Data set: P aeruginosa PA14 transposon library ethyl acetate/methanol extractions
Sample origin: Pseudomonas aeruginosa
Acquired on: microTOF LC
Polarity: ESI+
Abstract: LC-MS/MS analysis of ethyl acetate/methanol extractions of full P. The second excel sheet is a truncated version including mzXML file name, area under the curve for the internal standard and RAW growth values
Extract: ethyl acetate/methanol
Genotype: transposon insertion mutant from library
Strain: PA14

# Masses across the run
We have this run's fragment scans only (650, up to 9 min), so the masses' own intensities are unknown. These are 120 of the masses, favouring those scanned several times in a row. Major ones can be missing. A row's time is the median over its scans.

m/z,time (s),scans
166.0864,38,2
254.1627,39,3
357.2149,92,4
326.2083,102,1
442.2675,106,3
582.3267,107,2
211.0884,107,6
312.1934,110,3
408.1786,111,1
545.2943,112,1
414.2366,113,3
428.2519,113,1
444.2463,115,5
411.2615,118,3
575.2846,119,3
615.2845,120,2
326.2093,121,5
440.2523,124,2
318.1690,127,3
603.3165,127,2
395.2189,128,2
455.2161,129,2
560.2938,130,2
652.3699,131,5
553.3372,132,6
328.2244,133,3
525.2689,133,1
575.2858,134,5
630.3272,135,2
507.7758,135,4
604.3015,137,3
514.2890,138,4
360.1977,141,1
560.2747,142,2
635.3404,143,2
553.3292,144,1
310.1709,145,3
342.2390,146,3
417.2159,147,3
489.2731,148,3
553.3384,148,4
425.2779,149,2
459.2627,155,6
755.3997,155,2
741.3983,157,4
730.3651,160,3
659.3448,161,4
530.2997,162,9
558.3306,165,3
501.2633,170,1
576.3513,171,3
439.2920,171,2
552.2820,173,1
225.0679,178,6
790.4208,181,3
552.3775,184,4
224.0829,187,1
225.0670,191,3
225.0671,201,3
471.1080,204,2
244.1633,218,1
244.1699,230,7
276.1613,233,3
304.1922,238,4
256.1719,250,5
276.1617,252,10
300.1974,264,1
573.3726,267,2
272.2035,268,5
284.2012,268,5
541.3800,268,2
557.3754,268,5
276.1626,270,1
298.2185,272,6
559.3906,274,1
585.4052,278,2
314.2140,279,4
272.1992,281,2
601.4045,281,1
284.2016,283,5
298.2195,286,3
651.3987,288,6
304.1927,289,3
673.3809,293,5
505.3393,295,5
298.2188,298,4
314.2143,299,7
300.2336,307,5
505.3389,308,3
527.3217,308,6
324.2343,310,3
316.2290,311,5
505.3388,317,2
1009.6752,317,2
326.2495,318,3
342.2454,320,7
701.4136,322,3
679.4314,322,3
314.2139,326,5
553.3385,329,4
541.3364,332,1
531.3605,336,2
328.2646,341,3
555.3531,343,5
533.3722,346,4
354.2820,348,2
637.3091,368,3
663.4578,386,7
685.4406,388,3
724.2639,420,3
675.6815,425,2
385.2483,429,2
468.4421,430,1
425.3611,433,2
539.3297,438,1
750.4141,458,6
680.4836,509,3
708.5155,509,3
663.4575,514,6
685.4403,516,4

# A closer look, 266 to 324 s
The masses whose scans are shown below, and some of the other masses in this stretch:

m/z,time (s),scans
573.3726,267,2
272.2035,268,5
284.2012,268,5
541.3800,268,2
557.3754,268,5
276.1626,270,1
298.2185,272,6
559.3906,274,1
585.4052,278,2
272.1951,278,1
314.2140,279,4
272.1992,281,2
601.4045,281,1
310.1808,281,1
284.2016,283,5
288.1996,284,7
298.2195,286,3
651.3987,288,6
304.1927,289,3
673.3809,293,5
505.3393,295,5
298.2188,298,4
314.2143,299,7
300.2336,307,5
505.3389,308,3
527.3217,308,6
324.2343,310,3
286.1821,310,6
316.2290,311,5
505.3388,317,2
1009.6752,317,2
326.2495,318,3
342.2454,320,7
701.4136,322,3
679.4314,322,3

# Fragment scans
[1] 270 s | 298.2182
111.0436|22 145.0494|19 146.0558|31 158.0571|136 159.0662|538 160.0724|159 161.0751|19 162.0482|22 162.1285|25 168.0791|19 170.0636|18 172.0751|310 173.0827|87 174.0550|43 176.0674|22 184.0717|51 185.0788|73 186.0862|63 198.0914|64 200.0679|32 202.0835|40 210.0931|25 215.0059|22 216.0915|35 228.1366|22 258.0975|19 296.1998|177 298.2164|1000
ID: Tentative composition C20H28NO+. A better scan would help confirm this. (p = 0.64).
Peak assignments: 298.2164: C20H28NO+ (precursor); 228.1366: C15H18NO+; 198.0914: C13H12NO+; 172.0751: C11H10NO+; 162.1285: C11H16N+

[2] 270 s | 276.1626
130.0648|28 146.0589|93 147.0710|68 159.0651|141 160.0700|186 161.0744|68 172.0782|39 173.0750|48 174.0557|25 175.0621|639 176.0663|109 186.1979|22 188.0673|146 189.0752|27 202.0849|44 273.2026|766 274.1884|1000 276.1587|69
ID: C16H22NO3+; most likely C16H21NO3 as [M+H]+. No structure assigned. Much of the strong signal is not assigned to this ion.

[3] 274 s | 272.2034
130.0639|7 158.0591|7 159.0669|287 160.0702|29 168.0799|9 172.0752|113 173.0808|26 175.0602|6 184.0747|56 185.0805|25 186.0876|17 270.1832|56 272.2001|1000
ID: [M+H]+ of C18H25NO; best candidate, uncertain: 2-Nonylquinolin-4(1h)-One, CCCCCCCCCc1cc(=O)c2ccccc2[nH]1. (p = 0.65). Likely class: Quinolines and derivatives.
Peak assignments: 272.2001: C18H26NO+ (precursor); 172.0752: C11H10NO+
Chance of each structure for C18H25NO [M+H]+: 2-Nonylquinolin-4(1h)-One, CCCCCCCCCc1cc(=O)c2ccccc2[nH]1: 65%; 3-methyl-2-octyl-1H-quinolin-4-one, CCCCCCCCc1[nH]c2ccccc2c(=O)c1C: 4%; other: 31%

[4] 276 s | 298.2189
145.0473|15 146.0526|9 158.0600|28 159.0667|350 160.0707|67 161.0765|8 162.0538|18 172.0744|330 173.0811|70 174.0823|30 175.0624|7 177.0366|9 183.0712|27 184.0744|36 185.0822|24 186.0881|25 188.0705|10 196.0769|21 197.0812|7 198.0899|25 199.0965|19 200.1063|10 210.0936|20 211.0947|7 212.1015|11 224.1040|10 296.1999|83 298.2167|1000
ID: [M+H]+ of C20H27NO; a weak lead is CCCCCCCCC=CCc1cc(=O)c2ccccc2[nH]1 or something close to it. (p = 0.52). Likely class: Quinolines and derivatives.
Peak assignments: 298.2167: C20H28NO+ (precursor); 198.0899: C13H12NO+; 172.0744: C11H10NO+; 158.0600: C10H8NO+

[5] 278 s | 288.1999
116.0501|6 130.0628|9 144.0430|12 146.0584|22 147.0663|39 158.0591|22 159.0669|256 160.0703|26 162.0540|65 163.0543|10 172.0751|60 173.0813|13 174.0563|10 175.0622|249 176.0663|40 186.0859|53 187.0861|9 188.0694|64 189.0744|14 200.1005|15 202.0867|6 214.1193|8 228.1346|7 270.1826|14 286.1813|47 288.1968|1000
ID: Tentative composition C18H26NO2+. A better scan would help confirm this. (p = 0.51).
Peak assignments: 288.1968: C18H26NO2+ (precursor); 270.1826: C18H24NO+; 188.0694: C11H10NO2+; 172.0751: C11H10NO+; 162.0540: C9H8NO2+; 158.0591: C10H8NO+; 146.0584: C9H8NO+; 144.0430: C9H6NO+

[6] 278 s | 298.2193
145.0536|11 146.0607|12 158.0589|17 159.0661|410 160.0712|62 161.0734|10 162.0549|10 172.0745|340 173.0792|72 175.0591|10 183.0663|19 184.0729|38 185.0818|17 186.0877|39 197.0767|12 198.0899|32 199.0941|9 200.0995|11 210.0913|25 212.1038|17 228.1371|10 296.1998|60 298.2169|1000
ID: C20H28NO+; most likely C20H27NO as [M+H]+. No structure assigned. A better scan would help confirm this. (p = 0.73).
Peak assignments: 298.2169: C20H28NO+ (precursor); 198.0899: C13H12NO+; 172.0745: C11H10NO+; 158.0589: C10H8NO+
Chance of each structure for C20H27NO [M+H]+: 2-[(Z)-dec-5-enyl]-1-methylquinolin-4-one, CCCCC=CCCCCc1cc(=O)c2ccccc2n1C: 6%; 2-[(Z)-undec-4-enyl]-1H-quinolin-4-one, CCCCCCC=CCCCc1cc(=O)c2ccccc2[nH]1: 3%; 2-[(Z)-dec-3-enyl]-1-methylquinolin-4-one, CCCCCCC=CCCc1cc(=O)c2ccccc2n1C: 3%; other: 88%

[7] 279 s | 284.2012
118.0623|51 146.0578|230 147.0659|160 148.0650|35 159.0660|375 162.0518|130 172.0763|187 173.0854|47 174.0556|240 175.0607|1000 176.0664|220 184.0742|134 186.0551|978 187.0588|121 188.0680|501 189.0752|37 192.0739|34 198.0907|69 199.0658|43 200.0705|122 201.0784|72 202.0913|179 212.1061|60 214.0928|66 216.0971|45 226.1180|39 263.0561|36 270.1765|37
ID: Probably not a sample metabolite as such: calcium adduct ion, CaC13H30N3O+. (p = 0.91)

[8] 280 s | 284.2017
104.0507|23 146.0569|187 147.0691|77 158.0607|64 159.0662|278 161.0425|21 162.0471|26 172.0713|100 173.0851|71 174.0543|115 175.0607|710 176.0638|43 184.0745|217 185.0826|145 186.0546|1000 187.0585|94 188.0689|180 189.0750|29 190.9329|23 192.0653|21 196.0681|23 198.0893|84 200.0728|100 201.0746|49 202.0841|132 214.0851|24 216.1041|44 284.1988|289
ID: Probably not a sample metabolite as such: calcium adduct ion, CaC13H30N3O+. (p = 0.91)

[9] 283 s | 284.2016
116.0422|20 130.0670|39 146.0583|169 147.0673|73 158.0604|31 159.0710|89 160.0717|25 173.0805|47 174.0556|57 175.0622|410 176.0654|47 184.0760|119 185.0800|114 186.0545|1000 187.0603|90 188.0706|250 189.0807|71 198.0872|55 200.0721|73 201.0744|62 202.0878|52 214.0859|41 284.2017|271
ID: Probably not a sample metabolite as such: calcium adduct ion, CaC13H30N3O+. (p = 0.91)

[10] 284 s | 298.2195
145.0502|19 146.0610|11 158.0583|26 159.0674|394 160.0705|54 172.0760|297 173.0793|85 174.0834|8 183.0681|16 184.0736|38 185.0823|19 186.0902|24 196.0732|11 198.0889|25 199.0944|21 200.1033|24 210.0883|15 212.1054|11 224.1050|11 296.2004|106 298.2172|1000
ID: [M+H]+ of C20H27NO; a weak lead is CCCCCCCCC=CCc1cc(=O)c2ccccc2[nH]1 or something close to it. (p = 0.52). Likely class: Quinolines and derivatives.
Peak assignments: 298.2172: C20H28NO+ (precursor); 198.0889: C13H12NO+; 186.0902: C12H12NO+; 172.0760: C11H10NO+; 158.0583: C10H8NO+

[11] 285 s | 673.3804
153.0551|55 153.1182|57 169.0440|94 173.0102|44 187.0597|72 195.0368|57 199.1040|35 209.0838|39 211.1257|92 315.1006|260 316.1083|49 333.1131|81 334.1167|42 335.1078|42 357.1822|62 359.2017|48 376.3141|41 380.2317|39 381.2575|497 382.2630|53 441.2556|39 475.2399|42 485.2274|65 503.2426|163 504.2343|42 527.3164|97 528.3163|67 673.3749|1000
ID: [M+Na]+ of C32H58O13; a weak lead is Rha-Rha-C10-C10, CCCCCCCC(CC(=O)O)OC(=O)CC(CCCCCCC)OC1OC(C)C(O)C(O)C1OC1OC(C)C(O)C(O)C1O or something close to it. (p = 0.63). Likely class: Fatty Acyls.
Peak assignments: 673.3749: C32H58NaO13+ (precursor); 527.3164: C26H48NaO9+; 485.2274: C20H37O13+; 475.2399: C19H39O13+; 381.2575: C20H38NaO5+; 153.0551: C8H9O3+

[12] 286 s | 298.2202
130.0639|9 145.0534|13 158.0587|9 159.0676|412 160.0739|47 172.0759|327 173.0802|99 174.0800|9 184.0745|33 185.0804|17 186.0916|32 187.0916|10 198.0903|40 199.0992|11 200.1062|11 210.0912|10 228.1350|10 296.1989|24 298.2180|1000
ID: [M+H]+ of C20H27NO; a weak lead is CCCCCCCCC=CCc1cc(=O)c2ccccc2[nH]1 or something close to it. (p = 0.53). Likely class: Quinolines and derivatives.
Peak assignments: 298.2180: C20H28NO+ (precursor); 198.0903: C13H12NO+; 186.0916: C12H12NO+; 172.0759: C11H10NO+

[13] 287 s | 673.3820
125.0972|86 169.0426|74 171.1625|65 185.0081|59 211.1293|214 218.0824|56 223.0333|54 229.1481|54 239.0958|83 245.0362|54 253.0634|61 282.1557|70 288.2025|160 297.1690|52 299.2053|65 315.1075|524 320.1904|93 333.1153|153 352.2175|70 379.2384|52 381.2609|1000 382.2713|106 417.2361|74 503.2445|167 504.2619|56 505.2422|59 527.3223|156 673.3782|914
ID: Tentative composition C32H58NaO13+. (p = 0.56).
Peak assignments: 673.3782: C32H58NaO13+ (precursor); 417.2361: C17H37O11+; 211.1293: C10H20NaO3+; 185.0081: C7H5O6+; 125.0972: C8H13O+
Chance of each structure for C32H58O13 [M+Na]+: Rha-Rha-C10-C10, CCCCCCCC(CC(=O)O)OC(=O)CC(CCCCCCC)OC1OC(C)C(O)C(O)C1OC1OC(C)C(O)C(O)C1O: 39%; CCCCCCCC(CC(=O)O)OC(=O)CC(CCCCCCC)OC1OC(C)C(O)C(OC2OC(C)C(O)C(O)C2O)C1O: 5%; other: 56%

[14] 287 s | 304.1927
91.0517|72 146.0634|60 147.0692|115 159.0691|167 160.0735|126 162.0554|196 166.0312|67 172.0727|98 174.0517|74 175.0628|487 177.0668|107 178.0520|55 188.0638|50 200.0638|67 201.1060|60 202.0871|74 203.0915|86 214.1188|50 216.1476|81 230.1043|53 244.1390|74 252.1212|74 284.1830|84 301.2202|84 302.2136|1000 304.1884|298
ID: Tentative composition C18H26NO3+. A better scan would help confirm this.

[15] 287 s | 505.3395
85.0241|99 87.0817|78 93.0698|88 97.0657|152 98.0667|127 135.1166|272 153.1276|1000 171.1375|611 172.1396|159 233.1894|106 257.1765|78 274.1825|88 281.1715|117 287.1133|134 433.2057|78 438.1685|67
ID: Likely Rha-C10-C10, CCCCCCCC(CC(=O)O)OC(=O)CC(CCCCCCC)OC1OC(C)C(O)C(O)C1O or a close isomer (C26H48O9, [M+H]+). (p = 0.76). Likely class: Fatty Acyls.
Peak assignments: 257.1765: C14H25O4+; 233.1894: C16H25O+; 171.1375: C10H19O2+; 153.1276: C10H17O+; 135.1166: C10H15+; 97.0657: C6H9O+; 93.0698: C7H9+; 87.0817: C5H11O+

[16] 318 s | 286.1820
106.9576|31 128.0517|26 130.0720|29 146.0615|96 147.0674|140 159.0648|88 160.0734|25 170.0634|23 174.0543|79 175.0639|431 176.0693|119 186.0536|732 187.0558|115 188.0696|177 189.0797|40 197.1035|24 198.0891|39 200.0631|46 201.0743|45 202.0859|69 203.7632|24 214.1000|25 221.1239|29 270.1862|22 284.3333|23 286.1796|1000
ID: Probably not a sample metabolite as such: calcium adduct ion, CaC15H29NNa+. (p = 0.79)

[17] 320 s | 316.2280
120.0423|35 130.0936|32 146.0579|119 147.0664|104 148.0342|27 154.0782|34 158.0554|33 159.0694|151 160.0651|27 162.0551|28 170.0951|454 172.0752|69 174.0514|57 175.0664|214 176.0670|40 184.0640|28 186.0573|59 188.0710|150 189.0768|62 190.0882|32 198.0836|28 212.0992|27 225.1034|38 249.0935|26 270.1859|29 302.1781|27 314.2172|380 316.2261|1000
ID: Tentative composition C20H30NO2+. (p = 0.77).
Peak assignments: 316.2261: C20H30NO2+ (precursor); 270.1859: C18H24NO+; 190.0882: C11H12NO2+; 188.0710: C11H10NO2+; 172.0752: C11H10NO+; 170.0951: C12H12N+; 162.0551: C9H8NO2+
Chance of each structure for C20H29NO2 [M+H]+: 2-undecyl-1H-indole-6-carboxylic acid, CCCCCCCCCCCc1cc2ccc(C(=O)O)cc2[nH]1: 14%; 3-hydroxy-2-undecyl-1H-quinolin-4-one, CCCCCCCCCCCc1[nH]c2ccccc2c(=O)c1O: 7%; 1-hydroxy-2-undecylquinolin-4-one, CCCCCCCCCCCc1cc(=O)c2ccccc2n1O: 7%; other: 72%

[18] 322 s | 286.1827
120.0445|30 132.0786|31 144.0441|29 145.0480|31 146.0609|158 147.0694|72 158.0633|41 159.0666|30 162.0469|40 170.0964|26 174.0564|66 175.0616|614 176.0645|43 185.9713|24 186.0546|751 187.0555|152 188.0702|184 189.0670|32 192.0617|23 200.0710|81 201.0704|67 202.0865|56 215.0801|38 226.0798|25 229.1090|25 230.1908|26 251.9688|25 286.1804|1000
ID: Probably not a sample metabolite as such: calcium adduct ion, CaC15H29NNa+. (p = 0.79)

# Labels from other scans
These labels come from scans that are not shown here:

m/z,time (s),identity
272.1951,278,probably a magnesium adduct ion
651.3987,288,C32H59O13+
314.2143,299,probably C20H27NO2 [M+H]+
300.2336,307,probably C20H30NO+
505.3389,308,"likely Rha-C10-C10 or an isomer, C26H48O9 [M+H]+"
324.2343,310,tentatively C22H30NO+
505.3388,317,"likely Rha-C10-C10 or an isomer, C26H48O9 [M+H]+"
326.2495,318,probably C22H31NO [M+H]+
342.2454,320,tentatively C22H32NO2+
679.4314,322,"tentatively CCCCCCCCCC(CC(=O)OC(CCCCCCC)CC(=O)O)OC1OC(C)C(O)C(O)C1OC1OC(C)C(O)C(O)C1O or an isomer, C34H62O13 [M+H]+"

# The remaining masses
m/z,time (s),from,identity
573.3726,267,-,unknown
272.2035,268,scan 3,"tentatively 2-Nonylquinolin-4(1h)-One, C18H25NO [M+H]+"
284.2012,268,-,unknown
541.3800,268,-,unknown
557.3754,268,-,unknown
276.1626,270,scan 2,probably C16H21NO3 [M+H]+ (the spectrum may be mixed)
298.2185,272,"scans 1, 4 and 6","tentatively CCCCCCCCC=CCc1cc(=O)c2ccccc2[nH]1 or an isomer, C20H27NO [M+H]+"
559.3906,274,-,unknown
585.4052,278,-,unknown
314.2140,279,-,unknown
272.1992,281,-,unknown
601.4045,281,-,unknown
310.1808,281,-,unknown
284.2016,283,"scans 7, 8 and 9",probably a calcium adduct ion
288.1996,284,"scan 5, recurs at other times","tentatively C18H26NO2+ (perhaps background, or a peak's tail)"
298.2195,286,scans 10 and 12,"tentatively CCCCCCCCC=CCc1cc(=O)c2ccccc2[nH]1 or an isomer, C20H27NO [M+H]+"
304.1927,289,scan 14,tentatively C18H26NO3+
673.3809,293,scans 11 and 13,"tentatively Rha-Rha-C10-C10 or an isomer, C32H58O13 [M+Na]+"
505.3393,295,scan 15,"likely Rha-C10-C10 or an isomer, C26H48O9 [M+H]+"
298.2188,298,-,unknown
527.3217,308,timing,probably [M+Na]+ of the molecule that gives 505.3389 (likely Rha-C10-C10 or an isomer)
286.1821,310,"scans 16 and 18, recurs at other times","probably a calcium adduct ion (perhaps background, or a peak's tail)"
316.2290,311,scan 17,tentatively C20H30NO2+
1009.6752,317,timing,probably [2M+H]+ of the molecule that gives 505.3388 (likely Rha-C10-C10 or an isomer)
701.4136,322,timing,probably [M+Na]+ of the molecule that gives 679.4314 (C34H62O13)

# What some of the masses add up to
- At 308 s, 2 masses probably come from one molecule, likely Rha-C10-C10 or an isomer (C26H48O9): 505.3389 [M+H]+ and 527.3217 [M+Na]+.
- At 317 s, 2 masses probably come from one molecule, likely Rha-C10-C10 or an isomer (C26H48O9): 505.3388 [M+H]+ and 1009.6752 [2M+H]+.
- At 322 s, 2 masses probably come from one molecule, tentatively CCCCCCCCCC(CC(=O)OC(CCCCCCC)CC(=O)O)OC1OC(C)C(O)C(O)C1OC1OC(C)C(O)C(O)C1O or an isomer (C34H62O13): 679.4314 [M+H]+ and 701.4136 [M+Na]+.